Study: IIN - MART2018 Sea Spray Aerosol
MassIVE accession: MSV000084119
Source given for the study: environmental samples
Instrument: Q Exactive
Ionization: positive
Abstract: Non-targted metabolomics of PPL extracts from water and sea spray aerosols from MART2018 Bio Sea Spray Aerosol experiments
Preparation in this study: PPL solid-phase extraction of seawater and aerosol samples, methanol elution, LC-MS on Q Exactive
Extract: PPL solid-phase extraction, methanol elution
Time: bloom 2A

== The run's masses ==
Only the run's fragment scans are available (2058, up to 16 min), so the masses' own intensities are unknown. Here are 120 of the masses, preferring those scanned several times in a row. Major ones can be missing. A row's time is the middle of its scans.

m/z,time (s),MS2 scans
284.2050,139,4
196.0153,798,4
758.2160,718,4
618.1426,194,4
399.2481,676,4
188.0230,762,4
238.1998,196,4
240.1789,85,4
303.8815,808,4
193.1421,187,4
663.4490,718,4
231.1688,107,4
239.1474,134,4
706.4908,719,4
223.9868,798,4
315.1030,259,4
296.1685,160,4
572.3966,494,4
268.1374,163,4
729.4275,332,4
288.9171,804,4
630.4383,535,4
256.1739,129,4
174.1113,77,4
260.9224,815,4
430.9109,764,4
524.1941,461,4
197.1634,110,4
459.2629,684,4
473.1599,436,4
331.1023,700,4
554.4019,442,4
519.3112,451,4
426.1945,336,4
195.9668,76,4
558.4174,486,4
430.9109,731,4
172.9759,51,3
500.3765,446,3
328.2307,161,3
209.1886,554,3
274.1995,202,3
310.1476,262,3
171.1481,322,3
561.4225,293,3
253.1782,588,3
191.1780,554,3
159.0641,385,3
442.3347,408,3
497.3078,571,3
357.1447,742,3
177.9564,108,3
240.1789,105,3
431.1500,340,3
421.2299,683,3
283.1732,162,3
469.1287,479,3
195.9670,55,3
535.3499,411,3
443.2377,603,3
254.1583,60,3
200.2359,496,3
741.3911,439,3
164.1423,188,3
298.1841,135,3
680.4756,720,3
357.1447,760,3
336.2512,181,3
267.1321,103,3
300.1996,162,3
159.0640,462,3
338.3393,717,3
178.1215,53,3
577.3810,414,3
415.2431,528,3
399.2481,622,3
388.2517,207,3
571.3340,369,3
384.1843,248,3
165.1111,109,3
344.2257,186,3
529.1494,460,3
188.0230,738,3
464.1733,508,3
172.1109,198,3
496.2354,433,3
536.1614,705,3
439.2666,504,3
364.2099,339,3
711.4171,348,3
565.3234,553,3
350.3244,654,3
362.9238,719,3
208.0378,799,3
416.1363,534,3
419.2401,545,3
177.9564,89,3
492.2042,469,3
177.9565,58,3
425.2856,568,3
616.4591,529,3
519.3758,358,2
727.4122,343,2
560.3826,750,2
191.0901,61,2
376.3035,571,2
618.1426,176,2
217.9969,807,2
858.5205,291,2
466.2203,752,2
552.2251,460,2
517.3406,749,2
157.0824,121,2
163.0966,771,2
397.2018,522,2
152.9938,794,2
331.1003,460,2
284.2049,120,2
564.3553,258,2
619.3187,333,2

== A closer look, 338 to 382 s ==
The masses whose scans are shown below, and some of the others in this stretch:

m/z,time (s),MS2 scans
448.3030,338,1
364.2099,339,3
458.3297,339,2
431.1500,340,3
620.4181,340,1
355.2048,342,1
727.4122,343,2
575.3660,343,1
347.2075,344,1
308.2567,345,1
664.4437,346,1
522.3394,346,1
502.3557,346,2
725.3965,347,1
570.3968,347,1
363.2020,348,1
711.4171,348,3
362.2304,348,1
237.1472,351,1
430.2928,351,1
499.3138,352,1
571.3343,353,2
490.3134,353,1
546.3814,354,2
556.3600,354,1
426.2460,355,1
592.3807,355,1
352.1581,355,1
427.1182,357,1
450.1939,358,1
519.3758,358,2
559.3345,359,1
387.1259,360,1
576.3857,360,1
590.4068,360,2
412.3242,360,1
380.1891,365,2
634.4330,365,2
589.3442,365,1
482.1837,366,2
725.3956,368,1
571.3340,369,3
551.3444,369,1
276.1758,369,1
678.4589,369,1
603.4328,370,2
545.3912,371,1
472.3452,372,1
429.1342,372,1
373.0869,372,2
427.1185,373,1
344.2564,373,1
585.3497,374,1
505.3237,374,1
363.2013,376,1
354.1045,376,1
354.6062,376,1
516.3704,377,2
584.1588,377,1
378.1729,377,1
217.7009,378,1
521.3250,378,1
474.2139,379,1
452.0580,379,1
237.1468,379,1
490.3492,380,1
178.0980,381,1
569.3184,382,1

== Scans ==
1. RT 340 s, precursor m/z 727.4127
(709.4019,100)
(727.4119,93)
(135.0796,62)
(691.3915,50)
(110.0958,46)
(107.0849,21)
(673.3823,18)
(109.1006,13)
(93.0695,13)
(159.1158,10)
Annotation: Neutral losses: H2O to 709.4019, 2 H2O to 691.3915, 3 H2O to 673.3823. Small ions: 159.1158 C12H15+, 135.0796 C9H11O+, 110.0958 C7H12N+, 109.1006 C8H13+, 107.0849 C8H11+, 93.0695 C7H9+. Tentative formulas, best first: C40H59N2O10+ 0.31.

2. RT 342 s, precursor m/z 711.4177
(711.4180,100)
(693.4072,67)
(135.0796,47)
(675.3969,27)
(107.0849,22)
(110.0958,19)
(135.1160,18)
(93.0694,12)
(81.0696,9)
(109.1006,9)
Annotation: Best ion formula, uncertain: C40H59N2O9+. (p = 0.58).
Peaks: 81.0696 C6H9+ | 93.0694 C7H9+ | 107.0849 C8H11+ | 109.1006 C8H13+ | 110.0958 C7H12N+ | 135.0796 C9H11O+ | 135.1160 C10H15+ | 675.3969 C40H55N2O7+ loss of 2 H2O | 693.4072 C40H57N2O8+ loss of H2O | 711.4180 precursor

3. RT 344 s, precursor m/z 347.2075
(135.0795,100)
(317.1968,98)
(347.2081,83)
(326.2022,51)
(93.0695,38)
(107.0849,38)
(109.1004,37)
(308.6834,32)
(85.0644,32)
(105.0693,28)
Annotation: Neutral losses: CH2O to 317.1968. Small ions: 135.0795 C9H11O+, 109.1004 C8H13+, 107.0849 C8H11+, 105.0693 C8H9+, 93.0695 C7H9+, 85.0644 C5H9O+.

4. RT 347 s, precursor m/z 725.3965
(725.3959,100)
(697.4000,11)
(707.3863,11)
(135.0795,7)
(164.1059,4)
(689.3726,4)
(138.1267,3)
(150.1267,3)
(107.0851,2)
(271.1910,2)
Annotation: Neutral losses: H2O to 707.3863. Tentative formulas, best first: C40H57N2O10+ 0.79. The first would be C40H56N2O10 as [M+H]+. Assuming C40H57N2O10+: assigned product ions: 707.3863 C40H55N2O9+, 697.4000 C39H57N2O9+, 164.1059 C10H14NO+, 150.1267 C10H16N+, 138.1267 C9H16N+, 135.0795 C9H11O+, 107.0851 C8H11+.

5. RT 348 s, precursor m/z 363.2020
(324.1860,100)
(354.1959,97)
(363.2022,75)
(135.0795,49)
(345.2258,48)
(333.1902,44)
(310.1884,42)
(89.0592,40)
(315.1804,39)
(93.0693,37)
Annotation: Small ions: 135.0795 C9H11O+, 93.0693 C7H9+, 89.0592 C4H9O2+. Often a marker: 89.0592 (polyethylene glycol unit); isomers are possible.

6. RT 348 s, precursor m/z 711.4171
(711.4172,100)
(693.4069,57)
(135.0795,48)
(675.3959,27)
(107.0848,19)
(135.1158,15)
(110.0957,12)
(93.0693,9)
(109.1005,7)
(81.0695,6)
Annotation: Best ion formula, uncertain: C40H59N2O9+. (p = 0.58).
Peaks: 81.0695 C6H9+ | 93.0693 C7H9+ | 107.0848 C8H11+ | 109.1005 C8H13+ | 110.0957 C7H12N+ | 135.0795 C9H11O+ | 135.1158 C10H15+ | 675.3959 C40H55N2O7+ loss of 2 H2O | 693.4069 C40H57N2O8+ loss of H2O | 711.4172 precursor

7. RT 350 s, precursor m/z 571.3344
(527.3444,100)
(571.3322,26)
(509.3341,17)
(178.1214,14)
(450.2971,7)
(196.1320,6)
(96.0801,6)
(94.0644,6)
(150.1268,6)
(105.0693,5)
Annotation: Likely formula C32H46N2O7 ([M+H]+, ion C32H47N2O7+). (p = 0.89).
Peaks: 94.0644 C6H8N+ | 96.0801 C6H10N+ | 105.0693 C8H9+ | 150.1268 C10H16N+ | 178.1214 C11H16NO+ | 196.1320 C11H18NO2+ | 450.2971 C29H40NO3+ | 509.3341 C31H45N2O4+ loss of CH2O3 | 527.3444 C31H47N2O5+ loss of CO2 | 571.3322 precursor

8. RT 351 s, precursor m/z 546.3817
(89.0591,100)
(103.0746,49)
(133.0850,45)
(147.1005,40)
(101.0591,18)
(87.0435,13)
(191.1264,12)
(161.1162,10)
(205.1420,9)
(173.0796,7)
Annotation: Best ion formula, uncertain: C25H56NO11+. (p = 0.61).
Peaks: 87.0435 C4H7O2+ | 89.0591 C4H9O2+ | 101.0591 C5H9O2+ | 103.0746 C5H11O2+ | 133.0850 C6H13O3+ | 147.1005 C7H15O3+ | 161.1162 C8H17O3+ | 173.0796 C8H13O4+ | 191.1264 C9H19O4+ | 205.1420 C10H21O4+
Possible structures for C25H52O11 [M+NH4]+ (probability): CCCCOCCOCCOCCOCCOCCOCCOCCOCCOCCOCCOC (0.24) | none of these (0.76)

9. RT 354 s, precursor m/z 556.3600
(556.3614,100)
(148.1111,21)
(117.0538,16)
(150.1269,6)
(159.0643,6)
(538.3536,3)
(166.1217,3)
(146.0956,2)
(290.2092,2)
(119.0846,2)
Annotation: Tentative formulas, best first: C33H50NO6+ 0.86. Assuming C33H50NO6+: assigned product ions: 290.2092 C18H28NO2+, 166.1217 C10H16NO+, 159.0643 C7H11O4+, 150.1269 C10H16N+, 148.1111 C10H14N+, 146.0956 C10H12N+, 119.0846 C9H11+, 117.0538 C5H9O3+.

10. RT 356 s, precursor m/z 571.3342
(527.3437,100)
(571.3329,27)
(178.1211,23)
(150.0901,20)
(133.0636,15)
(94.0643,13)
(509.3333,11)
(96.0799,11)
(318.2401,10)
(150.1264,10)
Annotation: Likely formula C32H46N2O7 ([M+H]+, ion C32H47N2O7+). (p = 0.90).
Peaks: 94.0643 C6H8N+ | 96.0799 C6H10N+ | 133.0636 C9H9O+ | 150.0901 C9H12NO+ | 150.1264 C10H16N+ | 178.1211 C11H16NO+ | 318.2401 C20H32NO2+ | 509.3333 C31H45N2O4+ loss of CH2O3 | 527.3437 C31H47N2O5+ loss of CO2 | 571.3329 precursor

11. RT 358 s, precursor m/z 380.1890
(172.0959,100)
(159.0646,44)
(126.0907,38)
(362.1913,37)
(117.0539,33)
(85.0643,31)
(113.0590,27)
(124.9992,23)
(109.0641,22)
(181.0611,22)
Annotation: Tentative formulas, best first: C16H30NO9+ 0.54. Assuming C16H30NO9+: assigned product ions: 172.0959 C8H14NO3+, 159.0646 C7H11O4+, 117.0539 C5H9O3+, 113.0590 C6H9O2+, 109.0641 C7H9O+, 85.0643 C5H9O+.

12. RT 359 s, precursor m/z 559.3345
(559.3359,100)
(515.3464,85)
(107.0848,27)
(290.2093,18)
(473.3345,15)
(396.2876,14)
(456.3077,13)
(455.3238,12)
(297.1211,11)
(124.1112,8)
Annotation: Neutral losses: C3H2O3 to 473.3345. Small ions: 124.1112 C8H14N+, 107.0848 C8H11+.

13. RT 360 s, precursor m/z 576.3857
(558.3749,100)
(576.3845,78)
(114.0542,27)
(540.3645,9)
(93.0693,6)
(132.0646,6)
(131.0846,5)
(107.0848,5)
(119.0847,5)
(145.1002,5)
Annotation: The ion is C33H54NO7+. (p = 1.00).
Peaks: 93.0693 C7H9+ | 107.0848 C8H11+ | 114.0542 C5H8NO2+ | 119.0847 C9H11+ | 131.0846 C10H11+ | 132.0646 C5H10NO3+ | 145.1002 C11H13+ | 540.3645 C33H50NO5+ loss of 2 H2O | 558.3749 C33H52NO6+ loss of H2O | 576.3845 precursor

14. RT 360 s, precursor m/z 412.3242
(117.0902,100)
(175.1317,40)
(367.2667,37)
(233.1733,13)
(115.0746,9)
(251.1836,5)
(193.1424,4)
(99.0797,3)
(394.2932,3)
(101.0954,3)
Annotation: Best ion formula, uncertain: C20H46NO7+. (p = 0.59).
Peaks: 115.0746 C6H11O2+ | 117.0902 C6H13O2+ | 175.1317 C9H19O3+ | 193.1424 C9H21O4+ | 251.1836 C12H27O5+ | 367.2667 C18H39O7+ loss of C2H7N
Possible structures for C20H42O7 [M+NH4]+ (probability): CCOCC(C)OCC(C)OCC(C)OCC(C)OCC(C)OCC(C)O (0.32) | CCOC(C)COC(C)COC(C)COC(C)COC(C)COC(C)CO (0.15) | none of these (0.53)

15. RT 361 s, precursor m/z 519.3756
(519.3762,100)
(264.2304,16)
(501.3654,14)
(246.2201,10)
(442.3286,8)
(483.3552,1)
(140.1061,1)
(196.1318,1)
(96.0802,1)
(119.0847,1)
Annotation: The ion is C30H51N2O5+. (p = 1.00).
Peaks: 96.0802 C6H10N+ | 119.0847 C9H11+ | 140.1061 C8H14NO+ | 196.1318 C11H18NO2+ | 246.2201 C17H28N+ | 264.2304 C17H30NO+ | 442.3286 C28H44NO3+ loss of C2H7NO2 | 483.3552 C30H47N2O3+ loss of 2 H2O | 501.3654 C30H49N2O4+ loss of H2O | 519.3762 precursor

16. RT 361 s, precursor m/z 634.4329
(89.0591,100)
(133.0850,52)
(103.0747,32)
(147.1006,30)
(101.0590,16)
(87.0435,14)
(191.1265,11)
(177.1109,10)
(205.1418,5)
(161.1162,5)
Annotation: Likely formula C29H60O13 ([M+NH4]+, ion C29H64NO13+). (p = 0.96).
Peaks: 87.0435 C4H7O2+ | 89.0591 C4H9O2+ | 101.0590 C5H9O2+ | 103.0747 C5H11O2+ | 133.0850 C6H13O3+ | 147.1006 C7H15O3+ | 161.1162 C8H17O3+ | 177.1109 C8H17O4+ | 191.1265 C9H19O4+ | 205.1418 C10H21O4+

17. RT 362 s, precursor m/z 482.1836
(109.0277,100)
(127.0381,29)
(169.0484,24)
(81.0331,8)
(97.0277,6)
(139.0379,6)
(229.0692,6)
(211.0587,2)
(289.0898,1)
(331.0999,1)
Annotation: Tentatively CC(=O)OCC(CO)OC1OC(COC(C)=O)C(OC(C)=O)C(OC(C)=O)C1OC(C)=O or a related isomer (C19H28O13, [M+NH4]+). (p = 0.52).
Peaks: 81.0331 C5H5O+ | 97.0277 C5H5O2+ | 109.0277 C6H5O2+ | 127.0381 C6H7O3+ | 139.0379 C7H7O3+ | 169.0484 C8H9O4+ | 229.0692 C10H13O6+

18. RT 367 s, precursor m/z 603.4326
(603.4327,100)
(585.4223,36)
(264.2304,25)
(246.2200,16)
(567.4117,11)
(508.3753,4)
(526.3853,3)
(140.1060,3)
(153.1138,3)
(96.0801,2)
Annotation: The ion is C35H59N2O6+. (p = 0.98).
Peaks: 96.0801 C6H10N+ | 140.1060 C8H14NO+ | 246.2200 C17H28N+ | 264.2304 C17H30NO+ | 508.3753 C33H50NO3+ | 526.3853 C33H52NO4+ loss of C2H7NO2 | 567.4117 C35H55N2O4+ loss of 2 H2O | 585.4223 C35H57N2O5+ loss of H2O | 603.4327 precursor

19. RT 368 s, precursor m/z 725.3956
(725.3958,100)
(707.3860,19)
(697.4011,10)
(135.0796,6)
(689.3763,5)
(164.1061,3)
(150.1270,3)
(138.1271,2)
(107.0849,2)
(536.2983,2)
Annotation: Neutral losses: H2O to 707.3860, CO to 697.4011, 2 H2O to 689.3763. Tentative formulas, best first: C40H57N2O10+ 0.76. The first would be C40H56N2O10 as [M+H]+. Assuming C40H57N2O10+: peaks explained: 707.3860 C40H55N2O9+, 697.4011 C39H57N2O9+, 689.3763 C40H53N2O8+, 536.2983 C32H42NO6+, 164.1061 C10H14NO+, 150.1270 C10H16N+, 138.1271 C9H16N+, 135.0796 C9H11O+, 107.0849 C8H11+.

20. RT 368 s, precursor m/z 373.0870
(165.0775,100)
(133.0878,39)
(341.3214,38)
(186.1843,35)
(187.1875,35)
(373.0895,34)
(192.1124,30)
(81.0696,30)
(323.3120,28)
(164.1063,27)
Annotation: Best ion formula, uncertain: C17H18NaO8+.

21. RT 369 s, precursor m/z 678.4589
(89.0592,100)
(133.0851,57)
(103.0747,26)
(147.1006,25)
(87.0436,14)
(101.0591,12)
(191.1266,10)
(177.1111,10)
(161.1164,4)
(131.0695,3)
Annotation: Likely formula C31H64O14 ([M+NH4]+, ion C31H68NO14+). (p = 0.93). Class: Organooxygen compounds.
Peaks: 87.0436 C4H7O2+ | 89.0592 C4H9O2+ | 101.0591 C5H9O2+ | 103.0747 C5H11O2+ | 133.0851 C6H13O3+ | 147.1006 C7H15O3+ | 177.1111 C8H17O4+ | 191.1266 C9H19O4+

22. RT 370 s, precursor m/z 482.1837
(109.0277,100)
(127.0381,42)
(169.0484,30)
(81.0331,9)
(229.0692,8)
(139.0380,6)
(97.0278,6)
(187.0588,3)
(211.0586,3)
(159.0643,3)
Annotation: Tentatively CC(=O)OCC(CO)OC1OC(COC(C)=O)C(OC(C)=O)C(OC(C)=O)C1OC(C)=O or a related isomer (C19H28O13, [M+NH4]+). (p = 0.52).
Peaks: 81.0331 C5H5O+ | 97.0278 C5H5O2+ | 109.0277 C6H5O2+ | 127.0381 C6H7O3+ | 139.0380 C7H7O3+ | 169.0484 C8H9O4+ | 229.0692 C10H13O6+

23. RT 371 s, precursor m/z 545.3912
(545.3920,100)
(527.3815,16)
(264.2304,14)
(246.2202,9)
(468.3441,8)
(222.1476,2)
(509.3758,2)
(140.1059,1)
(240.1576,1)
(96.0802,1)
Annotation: The ion is C32H53N2O5+. (p = 0.99).
Peaks: 96.0802 C6H10N+ | 140.1059 C8H14NO+ | 222.1476 C13H20NO2+ | 240.1576 C13H22NO3+ | 246.2202 C17H28N+ | 264.2304 C17H30NO+ | 468.3441 C30H46NO3+ loss of C2H7NO2 | 527.3815 C32H51N2O4+ loss of H2O | 545.3920 precursor

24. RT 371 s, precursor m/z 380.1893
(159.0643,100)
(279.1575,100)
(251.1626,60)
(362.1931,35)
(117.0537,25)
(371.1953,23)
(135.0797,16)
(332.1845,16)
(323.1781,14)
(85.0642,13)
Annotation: Small ions: 159.0643 C7H11O4+, 135.0797 C9H11O+, 117.0537 C5H9O3+, 85.0642 C5H9O+. Tentative formulas, best first: C16H30NO9+ 0.24.

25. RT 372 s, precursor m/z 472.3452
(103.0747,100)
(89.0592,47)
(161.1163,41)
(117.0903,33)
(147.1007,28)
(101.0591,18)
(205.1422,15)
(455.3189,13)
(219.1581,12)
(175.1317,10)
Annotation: Likely formula C22H46O9 ([M+NH4]+, ion C22H50NO9+). (p = 0.94).
Peaks: 89.0592 C4H9O2+ | 101.0591 C5H9O2+ | 103.0747 C5H11O2+ | 117.0903 C6H13O2+ | 147.1007 C7H15O3+ | 161.1163 C8H17O3+ | 175.1317 C9H19O3+ | 205.1422 C10H21O4+ | 219.1581 C11H23O4+ | 455.3189 C22H47O9+ loss of NH3

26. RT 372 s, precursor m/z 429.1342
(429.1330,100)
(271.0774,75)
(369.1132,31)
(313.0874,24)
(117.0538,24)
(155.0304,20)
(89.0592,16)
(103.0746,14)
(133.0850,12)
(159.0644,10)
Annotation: Neutral losses: C2H4O2 to 369.1132. Tentative formulas, best first: C17H26NaO11+ 0.52; C23H25O6S+ 0.26. The first would be C17H26O11 as [M+Na]+. Assuming C17H26NaO11+: fragment formulas: 369.1132 C15H22NaO9+, 313.0874 C12H18NaO8+, 271.0774 C10H16NaO7+, 159.0644 C7H11O4+, 155.0304 C5H8NaO4+, 133.0850 C6H13O3+, 117.0538 C5H9O3+, 103.0746 C5H11O2+, 89.0592 C4H9O2+.

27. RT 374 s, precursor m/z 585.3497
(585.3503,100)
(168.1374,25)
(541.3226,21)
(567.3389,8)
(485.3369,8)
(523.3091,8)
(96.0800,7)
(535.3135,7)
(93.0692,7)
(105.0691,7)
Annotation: The ion is C33H49N2O7+. (p = 0.91).
Peaks: 93.0692 C7H9+ | 96.0800 C6H10N+ | 105.0691 C8H9+ | 168.1374 C10H18NO+ | 535.3135 C32H43N2O5+ | 541.3226 C31H45N2O6+ loss of C2H4O | 567.3389 C33H47N2O6+ loss of H2O | 585.3503 precursor

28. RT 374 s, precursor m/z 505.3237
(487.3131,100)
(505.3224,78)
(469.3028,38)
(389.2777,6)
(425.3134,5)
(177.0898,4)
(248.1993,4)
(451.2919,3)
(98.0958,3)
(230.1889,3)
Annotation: The ion is C28H45N2O6+. (p = 0.97).
Peaks: 389.2777 C23H37N2O3+ | 425.3134 C27H41N2O2+ loss of CH4O4 | 469.3028 C28H41N2O4+ loss of 2 H2O | 487.3131 C28H43N2O5+ loss of H2O | 505.3224 precursor

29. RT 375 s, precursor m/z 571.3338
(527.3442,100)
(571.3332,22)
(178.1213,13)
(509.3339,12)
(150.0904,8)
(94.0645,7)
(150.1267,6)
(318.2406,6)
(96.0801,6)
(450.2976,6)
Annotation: Likely formula C32H46N2O7 ([M+H]+, ion C32H47N2O7+). (p = 0.90).
Peaks: 94.0645 C6H8N+ | 96.0801 C6H10N+ | 150.0904 C9H12NO+ | 150.1267 C10H16N+ | 178.1213 C11H16NO+ | 318.2406 C20H32NO2+ | 450.2976 C29H40NO3+ | 509.3339 C31H45N2O4+ loss of CH2O3 | 527.3442 C31H47N2O5+ loss of CO2 | 571.3332 precursor

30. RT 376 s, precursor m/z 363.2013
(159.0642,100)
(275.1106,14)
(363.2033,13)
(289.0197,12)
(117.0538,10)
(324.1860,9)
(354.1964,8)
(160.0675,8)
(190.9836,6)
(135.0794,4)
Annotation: Small ions: 159.0642 C7H11O4+, 117.0538 C5H9O3+.

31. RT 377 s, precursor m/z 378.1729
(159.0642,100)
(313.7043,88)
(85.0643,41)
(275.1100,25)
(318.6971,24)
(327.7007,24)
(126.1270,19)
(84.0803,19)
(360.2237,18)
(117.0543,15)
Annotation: Small ions: 159.0642 C7H11O4+, 126.1270 C8H16N+, 117.0543 C5H9O3+, 85.0643 C5H9O+, 84.0803 C5H10N+. Often a marker: 84.0803 (lysine or pipecolate immonium); isomers are possible.

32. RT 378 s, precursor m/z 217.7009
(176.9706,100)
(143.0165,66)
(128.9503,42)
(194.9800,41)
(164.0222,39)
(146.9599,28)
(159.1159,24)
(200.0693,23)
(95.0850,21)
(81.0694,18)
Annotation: No annotation.

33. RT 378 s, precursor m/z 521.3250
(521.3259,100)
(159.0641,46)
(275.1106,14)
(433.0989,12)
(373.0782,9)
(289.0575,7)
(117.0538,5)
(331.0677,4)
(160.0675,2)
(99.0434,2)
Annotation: Likely formula C24H50O10 ([M+Na]+, ion C24H50NaO10+). This ion alone may not settle the call. (p = 0.79).
Peaks: 99.0434 C5H7O2+ | 117.0538 C5H9O3+ | 159.0641 C7H11O4+ | 275.1106 C12H19O7+ | 521.3259 precursor

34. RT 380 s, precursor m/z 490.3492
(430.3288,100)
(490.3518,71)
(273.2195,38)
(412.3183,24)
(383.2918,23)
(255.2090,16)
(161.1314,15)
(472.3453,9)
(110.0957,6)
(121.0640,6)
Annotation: The ion is C29H48NO5+. (p = 0.99). Class: Steroids and steroid derivatives.
Peaks: 110.0957 C7H12N+ | 121.0640 C8H9O+ | 161.1314 C12H17+ | 255.2090 C19H27+ | 273.2195 C19H29O+ | 383.2918 C26H39O2+ | 412.3183 C27H42NO2+ loss of C2H6O3 | 430.3288 C27H44NO3+ loss of C2H4O2 | 490.3518 precursor

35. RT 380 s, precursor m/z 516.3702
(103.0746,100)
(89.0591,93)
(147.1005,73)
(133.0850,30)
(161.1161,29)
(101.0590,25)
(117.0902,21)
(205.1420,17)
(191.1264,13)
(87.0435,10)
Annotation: Elutes with scan 33, and the two masses fit one molecule, C24H50O10, as [M+Na]+ there and [M+NH4]+ here. So this ion is probably C24H54NO10+.
Peaks: 87.0435 C4H7O2+ | 89.0591 C4H9O2+ | 101.0590 C5H9O2+ | 103.0746 C5H11O2+ | 117.0902 C6H13O2+ | 133.0850 C6H13O3+ | 147.1005 C7H15O3+ | 161.1161 C8H17O3+ | 191.1264 C9H19O4+ | 205.1420 C10H21O4+

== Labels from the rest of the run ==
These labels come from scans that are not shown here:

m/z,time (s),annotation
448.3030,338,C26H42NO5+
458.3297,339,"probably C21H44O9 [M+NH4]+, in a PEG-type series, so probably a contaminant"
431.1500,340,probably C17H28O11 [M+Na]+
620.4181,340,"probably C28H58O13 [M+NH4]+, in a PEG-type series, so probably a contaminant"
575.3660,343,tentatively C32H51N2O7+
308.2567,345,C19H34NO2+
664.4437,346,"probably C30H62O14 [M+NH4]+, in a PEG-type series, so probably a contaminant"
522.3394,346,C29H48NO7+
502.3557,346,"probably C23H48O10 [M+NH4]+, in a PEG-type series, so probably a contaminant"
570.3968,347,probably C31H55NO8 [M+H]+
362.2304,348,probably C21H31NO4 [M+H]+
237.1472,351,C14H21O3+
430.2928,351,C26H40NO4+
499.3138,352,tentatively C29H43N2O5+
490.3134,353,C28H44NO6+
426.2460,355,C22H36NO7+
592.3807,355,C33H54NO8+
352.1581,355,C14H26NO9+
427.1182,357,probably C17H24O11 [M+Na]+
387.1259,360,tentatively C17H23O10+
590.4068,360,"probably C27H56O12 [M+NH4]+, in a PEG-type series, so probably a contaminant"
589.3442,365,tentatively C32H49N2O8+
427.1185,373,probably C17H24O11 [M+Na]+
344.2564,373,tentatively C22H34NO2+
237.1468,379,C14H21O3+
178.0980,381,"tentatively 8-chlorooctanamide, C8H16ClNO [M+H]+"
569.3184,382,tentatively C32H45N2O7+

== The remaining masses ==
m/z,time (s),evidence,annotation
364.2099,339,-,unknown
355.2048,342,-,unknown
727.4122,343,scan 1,unknown
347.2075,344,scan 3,unknown
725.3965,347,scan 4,unknown
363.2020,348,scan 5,unknown
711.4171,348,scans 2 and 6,tentatively C40H59N2O9+
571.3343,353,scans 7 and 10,probably C32H46N2O7 [M+H]+
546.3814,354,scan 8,"tentatively C25H56NO11+, in a PEG-type series, so probably a contaminant"
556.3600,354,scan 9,unknown
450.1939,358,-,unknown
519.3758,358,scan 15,C30H51N2O5+
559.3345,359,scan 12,unknown
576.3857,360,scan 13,C33H54NO7+
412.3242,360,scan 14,tentatively C20H46NO7+
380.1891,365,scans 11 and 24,unknown
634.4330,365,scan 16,"probably C29H60O13 [M+NH4]+, in a PEG-type series, so probably a contaminant"
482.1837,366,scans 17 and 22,"tentatively CC(=O)OCC(CO)OC1OC(COC(C)=O)C(OC(C)=O)C(OC(C)=O)C1OC(C)=O or an isomer, C19H28O13 [M+NH4]+"
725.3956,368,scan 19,unknown
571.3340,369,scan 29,probably C32H46N2O7 [M+H]+
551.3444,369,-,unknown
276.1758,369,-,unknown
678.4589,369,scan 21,"probably C31H64O14 [M+NH4]+, in a PEG-type series, so probably a contaminant"
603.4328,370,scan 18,C35H59N2O6+
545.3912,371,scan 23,C32H53N2O5+
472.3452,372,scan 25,probably C22H46O9 [M+NH4]+
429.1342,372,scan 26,unknown
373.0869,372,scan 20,tentatively C17H18NaO8+
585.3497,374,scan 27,C33H49N2O7+
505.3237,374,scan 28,C28H45N2O6+
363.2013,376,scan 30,unknown
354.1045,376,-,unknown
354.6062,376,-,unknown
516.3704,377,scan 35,probably C24H50O10 [M+NH4]+
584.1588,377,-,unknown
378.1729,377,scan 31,unknown
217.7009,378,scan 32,unknown
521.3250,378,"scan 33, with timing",probably [M+Na]+ of the molecule that gives 516.3704 (C24H50O10)
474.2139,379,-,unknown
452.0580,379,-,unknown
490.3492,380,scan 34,C29H48NO5+

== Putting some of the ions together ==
- At 377 s, 2 masses probably come from one molecule, C24H50O10: 516.3704 [M+NH4]+ and 521.3250 [M+Na]+.